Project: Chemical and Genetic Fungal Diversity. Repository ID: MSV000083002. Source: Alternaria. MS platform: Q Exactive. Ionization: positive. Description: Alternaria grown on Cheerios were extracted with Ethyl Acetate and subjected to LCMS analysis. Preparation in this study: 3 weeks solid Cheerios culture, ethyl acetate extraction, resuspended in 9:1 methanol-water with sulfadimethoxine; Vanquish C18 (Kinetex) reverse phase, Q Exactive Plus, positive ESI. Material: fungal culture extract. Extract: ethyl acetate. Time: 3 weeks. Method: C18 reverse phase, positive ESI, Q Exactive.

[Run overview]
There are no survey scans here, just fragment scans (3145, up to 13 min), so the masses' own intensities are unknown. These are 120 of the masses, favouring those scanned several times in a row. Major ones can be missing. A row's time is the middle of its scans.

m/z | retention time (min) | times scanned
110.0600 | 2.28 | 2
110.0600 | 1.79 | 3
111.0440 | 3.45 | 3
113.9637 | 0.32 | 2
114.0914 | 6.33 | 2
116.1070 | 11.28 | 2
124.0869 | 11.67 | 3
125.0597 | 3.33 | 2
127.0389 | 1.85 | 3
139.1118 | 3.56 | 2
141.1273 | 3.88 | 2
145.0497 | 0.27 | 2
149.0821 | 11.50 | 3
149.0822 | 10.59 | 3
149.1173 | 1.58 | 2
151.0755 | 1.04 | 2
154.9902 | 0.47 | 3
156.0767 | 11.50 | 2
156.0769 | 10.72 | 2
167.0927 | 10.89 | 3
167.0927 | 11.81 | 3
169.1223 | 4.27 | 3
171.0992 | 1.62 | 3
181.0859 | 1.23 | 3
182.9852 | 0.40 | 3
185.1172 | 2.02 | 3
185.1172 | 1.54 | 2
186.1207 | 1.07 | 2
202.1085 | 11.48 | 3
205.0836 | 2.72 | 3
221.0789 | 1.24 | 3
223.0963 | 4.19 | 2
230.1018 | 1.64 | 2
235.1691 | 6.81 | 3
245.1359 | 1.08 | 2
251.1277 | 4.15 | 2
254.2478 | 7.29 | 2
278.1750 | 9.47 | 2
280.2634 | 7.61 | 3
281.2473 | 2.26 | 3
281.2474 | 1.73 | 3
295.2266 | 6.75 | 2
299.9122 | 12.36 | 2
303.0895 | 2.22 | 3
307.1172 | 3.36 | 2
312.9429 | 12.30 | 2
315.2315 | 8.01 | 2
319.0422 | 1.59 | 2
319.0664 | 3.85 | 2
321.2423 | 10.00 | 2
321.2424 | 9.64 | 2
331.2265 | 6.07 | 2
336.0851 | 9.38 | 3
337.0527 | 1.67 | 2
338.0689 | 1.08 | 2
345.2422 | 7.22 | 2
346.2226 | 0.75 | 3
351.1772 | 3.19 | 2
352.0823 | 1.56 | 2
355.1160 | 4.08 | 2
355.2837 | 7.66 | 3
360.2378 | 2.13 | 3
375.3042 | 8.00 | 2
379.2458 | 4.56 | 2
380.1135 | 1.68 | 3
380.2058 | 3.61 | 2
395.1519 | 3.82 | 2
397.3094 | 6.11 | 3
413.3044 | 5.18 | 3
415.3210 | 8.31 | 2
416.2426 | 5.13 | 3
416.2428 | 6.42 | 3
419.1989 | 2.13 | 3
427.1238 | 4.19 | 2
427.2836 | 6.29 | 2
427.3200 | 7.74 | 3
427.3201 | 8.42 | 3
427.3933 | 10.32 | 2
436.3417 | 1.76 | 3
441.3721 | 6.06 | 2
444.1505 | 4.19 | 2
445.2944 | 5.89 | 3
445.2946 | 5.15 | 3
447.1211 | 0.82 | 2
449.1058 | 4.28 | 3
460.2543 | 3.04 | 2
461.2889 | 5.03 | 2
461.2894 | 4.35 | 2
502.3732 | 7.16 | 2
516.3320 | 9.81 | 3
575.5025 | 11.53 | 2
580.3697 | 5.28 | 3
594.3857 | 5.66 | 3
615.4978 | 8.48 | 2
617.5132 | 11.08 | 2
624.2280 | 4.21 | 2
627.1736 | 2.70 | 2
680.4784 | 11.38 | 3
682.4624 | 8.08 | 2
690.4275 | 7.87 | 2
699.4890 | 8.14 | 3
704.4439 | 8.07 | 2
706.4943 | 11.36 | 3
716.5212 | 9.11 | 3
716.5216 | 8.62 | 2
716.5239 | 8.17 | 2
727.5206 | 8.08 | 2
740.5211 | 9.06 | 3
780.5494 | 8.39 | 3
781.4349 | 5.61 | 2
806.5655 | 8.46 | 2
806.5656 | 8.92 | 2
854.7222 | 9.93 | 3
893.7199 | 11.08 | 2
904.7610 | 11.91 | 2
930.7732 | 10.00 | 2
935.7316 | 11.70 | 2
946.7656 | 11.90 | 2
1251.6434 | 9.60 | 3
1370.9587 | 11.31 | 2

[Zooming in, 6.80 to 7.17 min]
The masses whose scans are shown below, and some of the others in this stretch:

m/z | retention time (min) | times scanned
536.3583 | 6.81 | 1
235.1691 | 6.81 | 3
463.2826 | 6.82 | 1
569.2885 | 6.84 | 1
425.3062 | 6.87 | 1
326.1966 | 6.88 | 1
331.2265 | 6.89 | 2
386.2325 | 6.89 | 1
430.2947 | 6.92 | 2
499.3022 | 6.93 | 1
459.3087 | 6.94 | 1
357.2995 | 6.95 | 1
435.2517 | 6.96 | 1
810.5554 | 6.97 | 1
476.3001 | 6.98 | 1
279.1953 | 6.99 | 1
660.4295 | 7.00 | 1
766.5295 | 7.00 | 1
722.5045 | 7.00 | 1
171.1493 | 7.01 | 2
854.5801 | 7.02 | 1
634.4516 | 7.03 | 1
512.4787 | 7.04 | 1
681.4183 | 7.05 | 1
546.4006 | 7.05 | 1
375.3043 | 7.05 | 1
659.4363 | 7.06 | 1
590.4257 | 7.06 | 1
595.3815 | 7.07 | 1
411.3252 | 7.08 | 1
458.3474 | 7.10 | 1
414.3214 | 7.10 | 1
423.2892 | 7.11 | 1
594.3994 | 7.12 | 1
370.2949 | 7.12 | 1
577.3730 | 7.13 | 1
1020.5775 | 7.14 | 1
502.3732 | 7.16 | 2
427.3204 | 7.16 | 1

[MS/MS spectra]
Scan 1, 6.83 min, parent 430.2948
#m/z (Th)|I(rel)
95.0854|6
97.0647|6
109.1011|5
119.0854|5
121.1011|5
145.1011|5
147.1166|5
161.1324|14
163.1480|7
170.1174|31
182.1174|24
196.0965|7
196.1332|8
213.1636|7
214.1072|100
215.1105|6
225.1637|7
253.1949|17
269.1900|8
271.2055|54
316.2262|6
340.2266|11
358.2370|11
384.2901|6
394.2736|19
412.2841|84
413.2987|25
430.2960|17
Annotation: Level 3: C26H39NO4 | [M+H]+ | CCC(C)c1c(O)c(C(=O)C2C3C(C)CC(C)CC3C=CC2C2(C)OC2C)c(O)n1C or isomer.
Fragment ions: 95.0854: C7H11+ | 97.0647: C6H9O+ | 109.1011: C8H13+ | 119.0854: C9H11+ | 121.1011: C9H13+ | 145.1011: C11H13+ | 147.1166: C11H15+ | 161.1324: C12H17+ | 163.1480: C12H19+ | 170.1174: C9H16NO2+ | 182.1174: C10H16NO2+ | 196.0965: C10H14NO3+ | 196.1332: C11H18NO2+ | 213.1636: C16H21+ | 214.1072: C10H16NO4+ | 225.1637: C17H21+ | 316.2262: C20H30NO2+ | 340.2266: C22H30NO2+ loss of C4H10O2 | 358.2370: C22H32NO3+ loss of C4H8O | 384.2901: C25H38NO2+ loss of CH2O2 | 394.2736: C26H36NO2+ loss of 2 H2O | 412.2841: C26H38NO3+ loss of H2O | 430.2960: precursor

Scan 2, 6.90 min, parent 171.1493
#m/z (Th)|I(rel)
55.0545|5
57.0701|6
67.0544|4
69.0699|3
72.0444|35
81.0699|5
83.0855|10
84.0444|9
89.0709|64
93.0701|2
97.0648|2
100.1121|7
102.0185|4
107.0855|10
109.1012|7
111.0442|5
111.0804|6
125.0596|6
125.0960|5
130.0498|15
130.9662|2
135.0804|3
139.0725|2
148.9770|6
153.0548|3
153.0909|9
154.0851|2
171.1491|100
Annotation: Likely formula C9H18N2O ([M+H]+, ion C9H19N2O+).
Candidates for C9H18N2O [M+H]+, with the chance of each: 3-Cyclohexyl-1,1-dimethylurea, CN(C)C(=O)NC1CCCCC1 (0.14) | none of these (0.86)
Fragment ions: 55.0545: C4H7+ | 57.0701: C4H9+ | 67.0544: C5H7+ | 69.0699: C5H9+ | 72.0444: C3H6NO+ loss of C6H13N | 81.0699: C6H9+ loss of C3H10N2O | 83.0855: C6H11+ loss of C3H8N2O | 84.0444: C4H6NO+ loss of C5H13N | 89.0709: C3H9N2O+ loss of C6H10 | 100.1121: C6H14N+ loss of C3H5NO | 107.0855: C8H11+ | 109.1012: C8H13+ loss of CH6N2O | 111.0804: C7H11O+ loss of C2H8N2 | 125.0960: C8H13O+ loss of CH6N2 | 171.1491: precursor

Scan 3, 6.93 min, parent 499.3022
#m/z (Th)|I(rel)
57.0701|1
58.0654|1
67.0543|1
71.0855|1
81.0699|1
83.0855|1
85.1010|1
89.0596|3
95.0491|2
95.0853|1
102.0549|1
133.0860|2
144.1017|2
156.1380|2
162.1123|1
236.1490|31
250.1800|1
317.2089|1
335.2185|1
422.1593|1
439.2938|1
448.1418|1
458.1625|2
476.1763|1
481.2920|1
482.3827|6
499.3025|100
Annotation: Tentative composition C28H44NaO6+. Another ion of the same compound would help confirm this.

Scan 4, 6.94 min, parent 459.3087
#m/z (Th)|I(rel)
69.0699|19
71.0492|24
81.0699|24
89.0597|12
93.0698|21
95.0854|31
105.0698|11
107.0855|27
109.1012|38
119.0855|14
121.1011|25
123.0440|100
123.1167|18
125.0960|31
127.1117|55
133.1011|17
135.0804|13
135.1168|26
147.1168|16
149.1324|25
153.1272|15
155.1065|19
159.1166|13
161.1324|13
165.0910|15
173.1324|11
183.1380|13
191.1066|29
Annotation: Tentative composition C28H43O5+. This scan alone may not settle the call.
Fragment ions: 69.0699: C5H9+ | 71.0492: C4H7O+ | 81.0699: C6H9+ | 93.0698: C7H9+ | 95.0854: C7H11+ | 105.0698: C8H9+ | 107.0855: C8H11+ | 109.1012: C8H13+ | 119.0855: C9H11+ | 121.1011: C9H13+ | 123.0440: C7H7O2+ | 123.1167: C9H15+ | 125.0960: C8H13O+ | 127.1117: C8H15O+ | 133.1011: C10H13+ | 135.0804: C9H11O+ | 135.1168: C10H15+ | 147.1168: C11H15+ | 149.1324: C11H17+ | 153.1272: C10H17O+ | 155.1065: C9H15O2+ | 159.1166: C12H15+ | 161.1324: C12H17+ | 165.0910: C10H13O2+ | 173.1324: C13H17+ | 183.1380: C11H19O2+ | 191.1066: C12H15O2+

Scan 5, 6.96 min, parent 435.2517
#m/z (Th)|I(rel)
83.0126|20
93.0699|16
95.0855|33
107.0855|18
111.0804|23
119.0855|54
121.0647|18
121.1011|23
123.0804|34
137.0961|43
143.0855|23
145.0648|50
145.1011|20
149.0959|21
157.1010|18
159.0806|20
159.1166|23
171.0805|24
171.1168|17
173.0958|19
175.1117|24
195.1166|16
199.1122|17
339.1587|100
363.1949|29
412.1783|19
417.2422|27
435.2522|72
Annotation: Ion formula C28H35O4+; adduct and structure open.
Fragment ions: 83.0126: C4H3O2+ | 93.0699: C7H9+ | 95.0855: C7H11+ | 107.0855: C8H11+ | 111.0804: C7H11O+ | 119.0855: C9H11+ | 121.0647: C8H9O+ | 121.1011: C9H13+ | 123.0804: C8H11O+ | 137.0961: C9H13O+ | 143.0855: C11H11+ | 145.0648: C10H9O+ | 145.1011: C11H13+ | 149.0959: C10H13O+ | 157.1010: C12H13+ | 159.0806: C11H11O+ | 159.1166: C12H15+ | 171.0805: C12H11O+ | 171.1168: C13H15+ | 173.0958: C12H13O+ | 175.1117: C12H15O+ | 195.1166: C15H15+ | 199.1122: C14H15O+ | 339.1587: C21H23O4+ loss of C7H12 | 363.1949: C24H27O3+ loss of C4H8O | 417.2422: C28H33O3+ loss of H2O | 435.2522: precursor

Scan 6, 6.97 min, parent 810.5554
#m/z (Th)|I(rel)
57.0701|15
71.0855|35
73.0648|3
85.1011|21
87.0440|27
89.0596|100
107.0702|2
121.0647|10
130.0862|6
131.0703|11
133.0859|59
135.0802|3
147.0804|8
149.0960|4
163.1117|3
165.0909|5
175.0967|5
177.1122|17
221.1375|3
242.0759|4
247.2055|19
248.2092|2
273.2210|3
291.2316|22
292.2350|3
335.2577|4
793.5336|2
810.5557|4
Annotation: Tentatively CCCCCCCCCc1ccc(OCCOCCOCCOCCOCCOCCOCCOCCOCCOCCOCCOCCOCCO)cc1 or a related isomer (C41H76O14, [M+NH4]+).
Candidates for C41H76O14 [M+NH4]+, with the chance of each: CCCCCCCCCc1ccc(OCCOCCOCCOCCOCCOCCOCCOCCOCCOCCOCCOCCOCCO)cc1 (0.23) | CCCCCCC(C)(C)c1ccc(OCCOCCOCCOCCOCCOCCOCCOCCOCCOCCOCCOCCOCCO)cc1 (0.05) | CCC(C)CCC(CC)c1ccc(OCCOCCOCCOCCOCCOCCOCCOCCOCCOCCOCCOCCOCCO)cc1 (0.05) | CCCCCC(C)(CC)c1ccc(OCCOCCOCCOCCOCCOCCOCCOCCOCCOCCOCCOCCOCCO)cc1 (0.03) | none of these (0.64)
Fragment ions: 57.0701: C4H9+ | 71.0855: C5H11+ | 85.1011: C6H13+ | 87.0440: C4H7O2+ | 89.0596: C4H9O2+ | 121.0647: C8H9O+ | 131.0703: C6H11O3+ | 133.0859: C6H13O3+ | 147.0804: C10H11O+ | 149.0960: C10H13O+ | 165.0909: C10H13O2+ | 175.0967: C8H15O4+ | 177.1122: C8H17O4+ | 247.2055: C17H27O+ | 291.2316: C19H31O2+ | 335.2577: C21H35O3+ | 810.5557: precursor

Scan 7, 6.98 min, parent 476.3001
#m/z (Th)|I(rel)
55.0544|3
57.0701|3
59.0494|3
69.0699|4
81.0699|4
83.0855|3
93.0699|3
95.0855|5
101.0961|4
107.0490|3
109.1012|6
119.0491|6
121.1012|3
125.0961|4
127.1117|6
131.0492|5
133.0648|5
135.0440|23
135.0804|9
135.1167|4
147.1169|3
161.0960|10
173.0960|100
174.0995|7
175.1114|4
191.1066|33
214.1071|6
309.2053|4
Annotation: Likely formula C27H38O6 ([M+NH4]+, ion C27H42NO6+).
Fragment ions: 81.0699: C6H9+ | 95.0855: C7H11+ | 101.0961: C6H13O+ | 109.1012: C8H13+ | 119.0491: C8H7O+ | 127.1117: C8H15O+ | 131.0492: C9H7O+ | 133.0648: C9H9O+ | 135.0440: C8H7O2+ | 135.0804: C9H11O+ | 135.1167: C10H15+ | 161.0960: C11H13O+ | 173.0960: C12H13O+ | 175.1114: C12H15O+ | 191.1066: C12H15O2+ | 214.1071: C10H16NO4+

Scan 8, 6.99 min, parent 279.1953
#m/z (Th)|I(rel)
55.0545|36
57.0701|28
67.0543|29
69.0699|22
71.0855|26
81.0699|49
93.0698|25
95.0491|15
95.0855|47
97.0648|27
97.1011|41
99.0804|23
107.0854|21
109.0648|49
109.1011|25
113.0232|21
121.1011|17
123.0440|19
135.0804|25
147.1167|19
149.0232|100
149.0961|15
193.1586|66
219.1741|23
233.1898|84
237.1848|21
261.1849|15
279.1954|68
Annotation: Ion formula C17H27O3+; adduct and structure open.
Fragment ions: 55.0545: C4H7+ | 57.0701: C4H9+ | 67.0543: C5H7+ | 69.0699: C5H9+ | 71.0855: C5H11+ | 81.0699: C6H9+ | 93.0698: C7H9+ | 95.0491: C6H7O+ | 95.0855: C7H11+ | 97.0648: C6H9O+ | 97.1011: C7H13+ | 99.0804: C6H11O+ | 107.0854: C8H11+ | 109.0648: C7H9O+ | 109.1011: C8H13+ | 113.0232: C5H5O3+ | 121.1011: C9H13+ | 123.0440: C7H7O2+ | 135.0804: C9H11O+ | 147.1167: C11H15+ | 149.0961: C10H13O+ | 193.1586: C13H21O+ loss of C4H6O2 | 219.1741: C15H23O+ loss of C2H4O2 | 233.1898: C16H25O+ loss of CH2O2 | 237.1848: C15H25O2+ loss of C2H2O | 261.1849: C17H25O2+ loss of H2O | 279.1954: precursor

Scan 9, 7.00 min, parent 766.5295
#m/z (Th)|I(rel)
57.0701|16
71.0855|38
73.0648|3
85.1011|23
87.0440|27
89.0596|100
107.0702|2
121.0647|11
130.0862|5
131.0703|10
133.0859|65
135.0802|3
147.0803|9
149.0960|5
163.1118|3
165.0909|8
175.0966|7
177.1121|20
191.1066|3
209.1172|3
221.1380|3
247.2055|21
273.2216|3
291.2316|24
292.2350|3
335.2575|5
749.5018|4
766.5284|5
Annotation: Tentatively CCCCCCCCCc1ccc(OCCOCCOCCOCCOCCOCCOCCOCCOCCOCCOCCOCCO)cc1 or a related isomer (C39H72O13, [M+NH4]+).
Candidates for C39H72O13 [M+NH4]+, with the chance of each: CCCCCCCCCc1ccc(OCCOCCOCCOCCOCCOCCOCCOCCOCCOCCOCCOCCO)cc1 (0.33) | CCCCCCC(C)(C)c1ccc(OCCOCCOCCOCCOCCOCCOCCOCCOCCOCCOCCOCCO)cc1 (0.04) | none of these (0.63)
Fragment ions: 57.0701: C4H9+ | 71.0855: C5H11+ | 85.1011: C6H13+ | 87.0440: C4H7O2+ | 89.0596: C4H9O2+ | 121.0647: C8H9O+ | 131.0703: C6H11O3+ | 133.0859: C6H13O3+ | 147.0803: C10H11O+ | 149.0960: C10H13O+ | 165.0909: C10H13O2+ | 175.0966: C8H15O4+ | 177.1121: C8H17O4+ | 247.2055: C17H27O+ | 291.2316: C19H31O2+ | 335.2575: C21H35O3+ | 766.5284: precursor

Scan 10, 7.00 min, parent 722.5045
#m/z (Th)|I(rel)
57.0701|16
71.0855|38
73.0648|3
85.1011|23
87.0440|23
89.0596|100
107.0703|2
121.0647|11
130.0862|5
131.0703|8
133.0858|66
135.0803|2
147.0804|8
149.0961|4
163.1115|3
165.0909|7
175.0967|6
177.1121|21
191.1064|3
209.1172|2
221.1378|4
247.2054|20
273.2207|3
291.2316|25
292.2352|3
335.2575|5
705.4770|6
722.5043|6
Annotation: Tentatively CCCCCCCCCc1ccc(OCCOCCOCCOCCOCCOCCOCCOCCOCCOCCOCCO)cc1 or a related isomer (C37H68O12, [M+NH4]+). Likely class: Phenol ethers.
Candidates for C37H68O12 [M+NH4]+, with the chance of each: CCCCCCCCCc1ccc(OCCOCCOCCOCCOCCOCCOCCOCCOCCOCCOCCO)cc1 (0.37) | CCCCCCC(C)(C)c1ccc(OCCOCCOCCOCCOCCOCCOCCOCCOCCOCCOCCO)cc1 (0.11) | CCC(C)CCC(CC)c1ccc(OCCOCCOCCOCCOCCOCCOCCOCCOCCOCCOCCO)cc1 (0.06) | none of these (0.46)
Fragment ions: 57.0701: C4H9+ | 71.0855: C5H11+ | 85.1011: C6H13+ | 87.0440: C4H7O2+ | 89.0596: C4H9O2+ | 121.0647: C8H9O+ | 131.0703: C6H11O3+ | 133.0858: C6H13O3+ | 147.0804: C10H11O+ | 149.0961: C10H13O+ | 165.0909: C10H13O2+ | 175.0967: C8H15O4+ | 177.1121: C8H17O4+ | 247.2054: C17H27O+ | 291.2316: C19H31O2+ | 335.2575: C21H35O3+ | 705.4770: C37H69O12+ loss of NH3 | 722.5043: precursor

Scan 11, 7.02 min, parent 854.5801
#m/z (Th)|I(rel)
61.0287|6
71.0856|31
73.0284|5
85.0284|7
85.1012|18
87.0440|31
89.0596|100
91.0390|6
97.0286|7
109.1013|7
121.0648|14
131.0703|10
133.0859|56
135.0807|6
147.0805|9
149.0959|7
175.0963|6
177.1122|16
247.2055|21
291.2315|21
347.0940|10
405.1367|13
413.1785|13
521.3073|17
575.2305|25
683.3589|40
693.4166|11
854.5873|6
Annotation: Tentative composition C43H84NO15+. This scan alone may not settle the call.
Candidates for C43H80O15 [M+NH4]+, with the chance of each: CCCCCCCCCc1ccc(OCCOCCOCCOCCOCCOCCOCCOCCOCCOCCOCCOCCOCCOCCO)cc1 (0.27) | none of these (0.73)
Fragment ions: 61.0287: C2H5O2+ | 71.0856: C5H11+ | 73.0284: C3H5O2+ | 85.0284: C4H5O2+ | 85.1012: C6H13+ | 87.0440: C4H7O2+ | 89.0596: C4H9O2+ | 91.0390: C3H7O3+ | 97.0286: C5H5O2+ | 109.1013: C8H13+ | 121.0648: C8H9O+ | 131.0703: C6H11O3+ | 133.0859: C6H13O3+ | 135.0807: C9H11O+ | 147.0805: C10H11O+ | 149.0959: C10H13O+ | 175.0963: C8H15O4+ | 177.1122: C8H17O4+ | 247.2055: C17H27O+ | 291.2315: C19H31O2+ | 854.5873: precursor

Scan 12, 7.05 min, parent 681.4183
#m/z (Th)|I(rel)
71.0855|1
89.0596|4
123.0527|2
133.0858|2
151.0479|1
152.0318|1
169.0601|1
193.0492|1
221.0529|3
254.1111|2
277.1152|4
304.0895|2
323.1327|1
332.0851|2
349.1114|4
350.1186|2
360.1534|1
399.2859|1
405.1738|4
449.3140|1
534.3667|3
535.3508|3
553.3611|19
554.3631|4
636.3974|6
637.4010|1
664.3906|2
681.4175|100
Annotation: Tentatively Fusaristatin A, C=C1NC(=O)C(C)C(CCC(C)C(=O)C=CC(C)=CCCC(C)CCCCCC)OC(=O)C(CCC(N)=O)NC(=O)C(C)CNC1=O or a related isomer (C36H58N4O7, [M+Na]+).
Fragment ions: 71.0855: C5H11+ | 123.0527: C4H8N2NaO+ | 151.0479: C5H8N2NaO2+ | 152.0318: C5H7NNaO3+ | 169.0601: C7H9N2O3+ | 221.0529: C8H10N2NaO4+ | 254.1111: C9H17N3NaO4+ | 304.0895: C12H15N3NaO5+ | 323.1327: C12H20N4NaO5+ | 332.0851: C13H15N3NaO6+ | 349.1114: C13H18N4NaO6+ | 350.1186: C24H16NO2+ | 360.1534: C16H23N3NaO5+ | 405.1738: C17H26N4NaO6+ | 449.3140: C27H42N2NaO2+ | 636.3974: C35H55N3NaO6+ loss of CH3NO | 664.3906: C36H55N3NaO7+ loss of NH3 | 681.4175: precursor

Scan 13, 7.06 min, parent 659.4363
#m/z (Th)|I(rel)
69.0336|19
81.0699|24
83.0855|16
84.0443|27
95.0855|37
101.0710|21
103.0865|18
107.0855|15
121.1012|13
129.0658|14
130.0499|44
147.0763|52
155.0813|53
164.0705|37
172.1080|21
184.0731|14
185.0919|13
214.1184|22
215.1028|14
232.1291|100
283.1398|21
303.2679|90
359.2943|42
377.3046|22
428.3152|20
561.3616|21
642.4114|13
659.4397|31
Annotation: Comes out with scan 12, and together they fit one molecule, C36H58N4O7, as [M+Na]+ there and [M+H]+ here. Tentatively Fusaristatin A, C=C1NC(=O)C(C)C(CCC(C)C(=O)C=CC(C)=CCCC(C)CCCCCC)OC(=O)C(CCC(N)=O)NC(=O)C(C)CNC1=O or a related isomer (C36H58N4O7, [M+H]+).
Fragment ions: 69.0336: C4H5O+ | 81.0699: C6H9+ | 83.0855: C6H11+ | 84.0443: C4H6NO+ | 95.0855: C7H11+ | 101.0710: C4H9N2O+ | 103.0865: C4H11N2O+ | 107.0855: C8H11+ | 121.1012: C9H13+ | 129.0658: C5H9N2O2+ | 130.0499: C5H8NO3+ | 147.0763: C5H11N2O3+ | 155.0813: C7H11N2O2+ | 164.0705: C9H10NO2+ | 172.1080: C7H14N3O2+ | 185.0919: C8H13N2O3+ | 214.1184: C9H16N3O3+ | 215.1028: C9H15N2O4+ | 232.1291: C9H18N3O4+ | 283.1398: C12H19N4O4+ | 303.2679: C21H35O+ | 359.2943: C24H39O2+ | 377.3046: C24H41O3+ | 428.3152: C27H42NO3+ | 642.4114: C36H56N3O7+ loss of NH3 | 659.4397: precursor

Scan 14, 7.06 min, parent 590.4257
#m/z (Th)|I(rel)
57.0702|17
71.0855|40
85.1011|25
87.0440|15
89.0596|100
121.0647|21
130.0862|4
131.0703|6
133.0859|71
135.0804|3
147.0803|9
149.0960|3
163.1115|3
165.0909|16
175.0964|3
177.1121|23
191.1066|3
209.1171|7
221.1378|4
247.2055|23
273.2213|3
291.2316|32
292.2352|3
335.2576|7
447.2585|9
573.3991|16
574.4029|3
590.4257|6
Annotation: Tentatively CCCCCCCCCc1ccc(OCCOCCOCCOCCOCCOCCOCCOCCO)cc1 or a related isomer (C31H56O9, [M+NH4]+). Likely class: Phenol ethers.
Candidates for C31H56O9 [M+NH4]+, with the chance of each: CCCCCCCCCc1ccc(OCCOCCOCCOCCOCCOCCOCCOCCO)cc1 (0.30) | CCCCCCC(C)(C)c1ccc(OCCOCCOCCOCCOCCOCCOCCOCCO)cc1 (0.20) | none of these (0.50)
Fragment ions: 57.0702: C4H9+ | 71.0855: C5H11+ | 85.1011: C6H13+ | 87.0440: C4H7O2+ | 121.0647: C8H9O+ | 131.0703: C6H11O3+ | 147.0803: C10H11O+ | 165.0909: C10H13O2+ | 209.1171: C12H17O3+ | 247.2055: C17H27O+ | 291.2316: C19H31O2+ | 447.2585: C22H39O9+ | 573.3991: C31H57O9+ loss of NH3 | 590.4257: precursor

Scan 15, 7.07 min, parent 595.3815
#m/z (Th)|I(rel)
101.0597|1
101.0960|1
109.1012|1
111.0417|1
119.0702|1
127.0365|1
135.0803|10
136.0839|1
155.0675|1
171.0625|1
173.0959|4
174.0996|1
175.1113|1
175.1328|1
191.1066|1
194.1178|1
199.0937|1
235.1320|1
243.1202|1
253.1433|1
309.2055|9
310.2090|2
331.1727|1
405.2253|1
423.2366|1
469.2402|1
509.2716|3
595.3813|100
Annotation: Elutes with scan 14, and the two masses fit one molecule, C31H56O9, as [M+NH4]+ there and [M+Na]+ here. That would make the ion C31H56NaO9+.
Fragment ions: 101.0597: C5H9O2+ | 101.0960: C6H13O+ | 109.1012: C8H13+ | 111.0417: C4H8NaO2+ | 119.0702: C5H11O3+ | 127.0365: C4H8NaO3+ | 135.0803: C9H11O+ | 155.0675: C6H12NaO3+ | 171.0625: C6H12NaO4+ | 173.0959: C12H13O+ | 175.1113: C12H15O+ | 175.1328: C9H19O3+ | 191.1066: C12H15O2+ | 199.0937: C8H16NaO4+ | 235.1320: C14H19O3+ | 243.1202: C10H20NaO5+ | 253.1433: C14H21O4+ | 309.2055: C18H29O4+ | 331.1727: C14H28NaO7+ | 405.2253: C21H34NaO6+ | 423.2366: C21H36NaO7+ | 469.2402: C22H38NaO9+ | 509.2716: C25H42NaO9+ loss of C6H14 | 595.3813: precursor

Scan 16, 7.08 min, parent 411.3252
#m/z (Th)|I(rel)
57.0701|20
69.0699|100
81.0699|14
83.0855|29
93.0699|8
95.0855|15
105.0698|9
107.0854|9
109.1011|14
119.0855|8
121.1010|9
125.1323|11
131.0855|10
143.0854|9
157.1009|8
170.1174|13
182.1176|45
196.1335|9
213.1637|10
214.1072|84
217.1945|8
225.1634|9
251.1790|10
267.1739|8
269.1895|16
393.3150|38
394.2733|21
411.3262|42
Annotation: Ion formula C28H43O2+; adduct and structure open. This scan alone may not settle the call.
Fragment ions: 57.0701: C4H9+ | 69.0699: C5H9+ | 81.0699: C6H9+ | 83.0855: C6H11+ | 93.0699: C7H9+ | 95.0855: C7H11+ | 105.0698: C8H9+ | 107.0854: C8H11+ | 109.1011: C8H13+ | 119.0855: C9H11+ | 121.1010: C9H13+ | 125.1323: C9H17+ | 131.0855: C10H11+ | 143.0854: C11H11+ | 157.1009: C12H13+ | 213.1637: C16H21+ | 217.1945: C16H25+ | 225.1634: C17H21+ | 251.1790: C19H23+ | 267.1739: C19H23O+ | 269.1895: C19H25O+ | 393.3150: C28H41O+ loss of H2O | 411.3262: precursor

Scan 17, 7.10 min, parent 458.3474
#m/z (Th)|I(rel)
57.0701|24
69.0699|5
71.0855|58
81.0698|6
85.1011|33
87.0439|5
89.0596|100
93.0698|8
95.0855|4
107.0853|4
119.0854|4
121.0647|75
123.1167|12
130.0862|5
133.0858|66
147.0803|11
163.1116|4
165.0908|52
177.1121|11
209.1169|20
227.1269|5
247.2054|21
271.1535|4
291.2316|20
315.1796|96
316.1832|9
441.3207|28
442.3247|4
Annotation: Likely formula C25H44O6 ([M+NH4]+, ion C25H48NO6+). Likely class: Benzene and substituted derivatives.
Candidates for C25H44O6 [M+NH4]+, with the chance of each: CCCCCCC(C)(C)c1ccc(OCCOCCOCCOCCOCCO)cc1 (0.28) | CCCCCCCCCc1ccc(OCCOCCOCCOCCOCCO)cc1 (0.14) | none of these (0.58)
Fragment ions: 57.0701: C4H9+ | 69.0699: C5H9+ | 71.0855: C5H11+ | 81.0698: C6H9+ | 85.1011: C6H13+ | 87.0439: C4H7O2+ | 93.0698: C7H9+ | 121.0647: C8H9O+ | 123.1167: C9H15+ | 147.0803: C10H11O+ | 165.0908: C10H13O2+ | 209.1169: C12H17O3+ | 227.1269: C12H19O4+ | 247.2054: C17H27O+ | 315.1796: C16H27O6+ | 441.3207: C25H45O6+ loss of NH3

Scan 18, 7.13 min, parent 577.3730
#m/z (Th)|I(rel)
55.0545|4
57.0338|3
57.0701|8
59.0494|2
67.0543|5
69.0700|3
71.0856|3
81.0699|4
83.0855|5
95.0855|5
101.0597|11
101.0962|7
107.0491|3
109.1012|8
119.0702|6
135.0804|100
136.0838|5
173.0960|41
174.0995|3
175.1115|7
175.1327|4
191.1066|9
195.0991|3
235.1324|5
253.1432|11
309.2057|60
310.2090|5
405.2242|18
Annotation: Likely formula C33H52O8 ([M+H]+, ion C33H53O8+).
Candidates for C33H52O8 [M+H]+, with the chance of each: CCCCOCCOCC(O)COc1ccc(C(C)(C)c2ccc(OCC(O)COCCOCCCC)cc2)cc1 (in silico) (0.17) | none of these (0.83)
Fragment ions: 55.0545: C4H7+ | 57.0701: C4H9+ | 67.0543: C5H7+ | 83.0855: C6H11+ | 95.0855: C7H11+ | 101.0597: C5H9O2+ | 101.0962: C6H13O+ | 109.1012: C8H13+ | 119.0702: C5H11O3+ | 135.0804: C9H11O+ | 173.0960: C12H13O+ | 175.1115: C12H15O+ | 175.1327: C9H19O3+ | 191.1066: C12H15O2+ | 235.1324: C14H19O3+ | 253.1432: C14H21O4+ | 309.2057: C18H29O4+

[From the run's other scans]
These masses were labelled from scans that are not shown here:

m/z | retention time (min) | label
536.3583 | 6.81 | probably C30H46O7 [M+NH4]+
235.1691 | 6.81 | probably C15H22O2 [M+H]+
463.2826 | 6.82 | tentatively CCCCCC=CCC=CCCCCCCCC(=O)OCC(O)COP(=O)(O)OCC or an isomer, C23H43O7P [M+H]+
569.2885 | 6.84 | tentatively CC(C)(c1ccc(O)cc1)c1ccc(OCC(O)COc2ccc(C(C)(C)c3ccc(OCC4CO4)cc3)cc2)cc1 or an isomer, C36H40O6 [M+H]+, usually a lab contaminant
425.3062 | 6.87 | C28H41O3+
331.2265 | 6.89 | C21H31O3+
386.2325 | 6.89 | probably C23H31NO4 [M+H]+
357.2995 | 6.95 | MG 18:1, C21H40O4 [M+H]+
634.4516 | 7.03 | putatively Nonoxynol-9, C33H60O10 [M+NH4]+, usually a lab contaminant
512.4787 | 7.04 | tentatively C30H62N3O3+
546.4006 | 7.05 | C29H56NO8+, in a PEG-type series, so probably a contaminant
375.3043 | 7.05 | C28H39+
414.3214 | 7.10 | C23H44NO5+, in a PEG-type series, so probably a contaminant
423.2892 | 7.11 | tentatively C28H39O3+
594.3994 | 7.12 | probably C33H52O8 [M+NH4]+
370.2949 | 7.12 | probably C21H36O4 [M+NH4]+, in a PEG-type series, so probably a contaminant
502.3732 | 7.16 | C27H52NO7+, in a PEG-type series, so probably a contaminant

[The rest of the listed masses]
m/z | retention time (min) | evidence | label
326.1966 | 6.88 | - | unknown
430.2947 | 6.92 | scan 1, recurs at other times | tentatively CCC(C)c1c(O)c(C(=O)C2C3C(C)CC(C)CC3C=CC2C2(C)OC2C)c(O)n1C or an isomer, C26H39NO4 [M+H]+ (perhaps background, or a peak's tail)
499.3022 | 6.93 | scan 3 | tentatively C28H44NaO6+
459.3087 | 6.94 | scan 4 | tentatively C28H43O5+
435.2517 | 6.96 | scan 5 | C28H35O4+
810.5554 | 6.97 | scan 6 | tentatively CCCCCCCCCc1ccc(OCCOCCOCCOCCOCCOCCOCCOCCOCCOCCOCCOCCOCCO)cc1 or an isomer, C41H76O14 [M+NH4]+, usually a lab contaminant
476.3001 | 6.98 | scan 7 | probably C27H38O6 [M+NH4]+
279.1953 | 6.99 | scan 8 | C17H27O3+
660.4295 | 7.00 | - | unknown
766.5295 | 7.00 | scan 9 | tentatively CCCCCCCCCc1ccc(OCCOCCOCCOCCOCCOCCOCCOCCOCCOCCOCCOCCO)cc1 or an isomer, C39H72O13 [M+NH4]+, usually a lab contaminant
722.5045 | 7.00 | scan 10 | tentatively CCCCCCCCCc1ccc(OCCOCCOCCOCCOCCOCCOCCOCCOCCOCCOCCO)cc1 or an isomer, C37H68O12 [M+NH4]+, usually a lab contaminant
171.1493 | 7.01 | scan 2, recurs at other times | probably C9H18N2O [M+H]+ (perhaps background, or a peak's tail)
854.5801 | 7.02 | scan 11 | tentatively C43H84NO15+, in a PEG-type series, so probably a contaminant
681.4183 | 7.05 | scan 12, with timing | probably [M+Na]+ of the molecule that gives 659.4363 (tentatively Fusaristatin A or an isomer)
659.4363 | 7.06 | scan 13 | tentatively Fusaristatin A or an isomer, C36H58N4O7 [M+H]+
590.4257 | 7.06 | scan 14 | tentatively CCCCCCCCCc1ccc(OCCOCCOCCOCCOCCOCCOCCOCCO)cc1 or an isomer, C31H56O9 [M+NH4]+, usually a lab contaminant
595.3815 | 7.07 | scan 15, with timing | probably [M+Na]+ of the molecule that gives 590.4257 (tentatively CCCCCCCCCc1ccc(OCCOCCOCCOCCOCCOCCOCCOCCO)cc1 or an isomer), usually a lab contaminant
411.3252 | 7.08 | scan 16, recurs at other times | probably C28H43O2+ (perhaps background, or a peak's tail)
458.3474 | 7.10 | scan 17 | probably C25H44O6 [M+NH4]+, in a PEG-type series, so probably a contaminant
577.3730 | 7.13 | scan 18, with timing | probably [M+H]+ of the molecule that gives 594.3994 (C33H52O8)
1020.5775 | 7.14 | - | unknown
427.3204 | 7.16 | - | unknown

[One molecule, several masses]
- At 7.06 min, 2 masses probably come from one molecule, tentatively Fusaristatin A or an isomer (C36H58N4O7): 659.4363 [M+H]+ and 681.4183 [M+Na]+.
- At 7.06 min, 2 masses probably come from one molecule, tentatively CCCCCCCCCc1ccc(OCCOCCOCCOCCOCCOCCOCCOCCO)cc1 or an isomer (C31H56O9), usually a lab contaminant: 590.4257 [M+NH4]+ and 595.3815 [M+Na]+.
- At 7.12 min, 2 masses probably come from one molecule, C33H52O8: 594.3994 [M+NH4]+ and 577.3730 [M+H]+.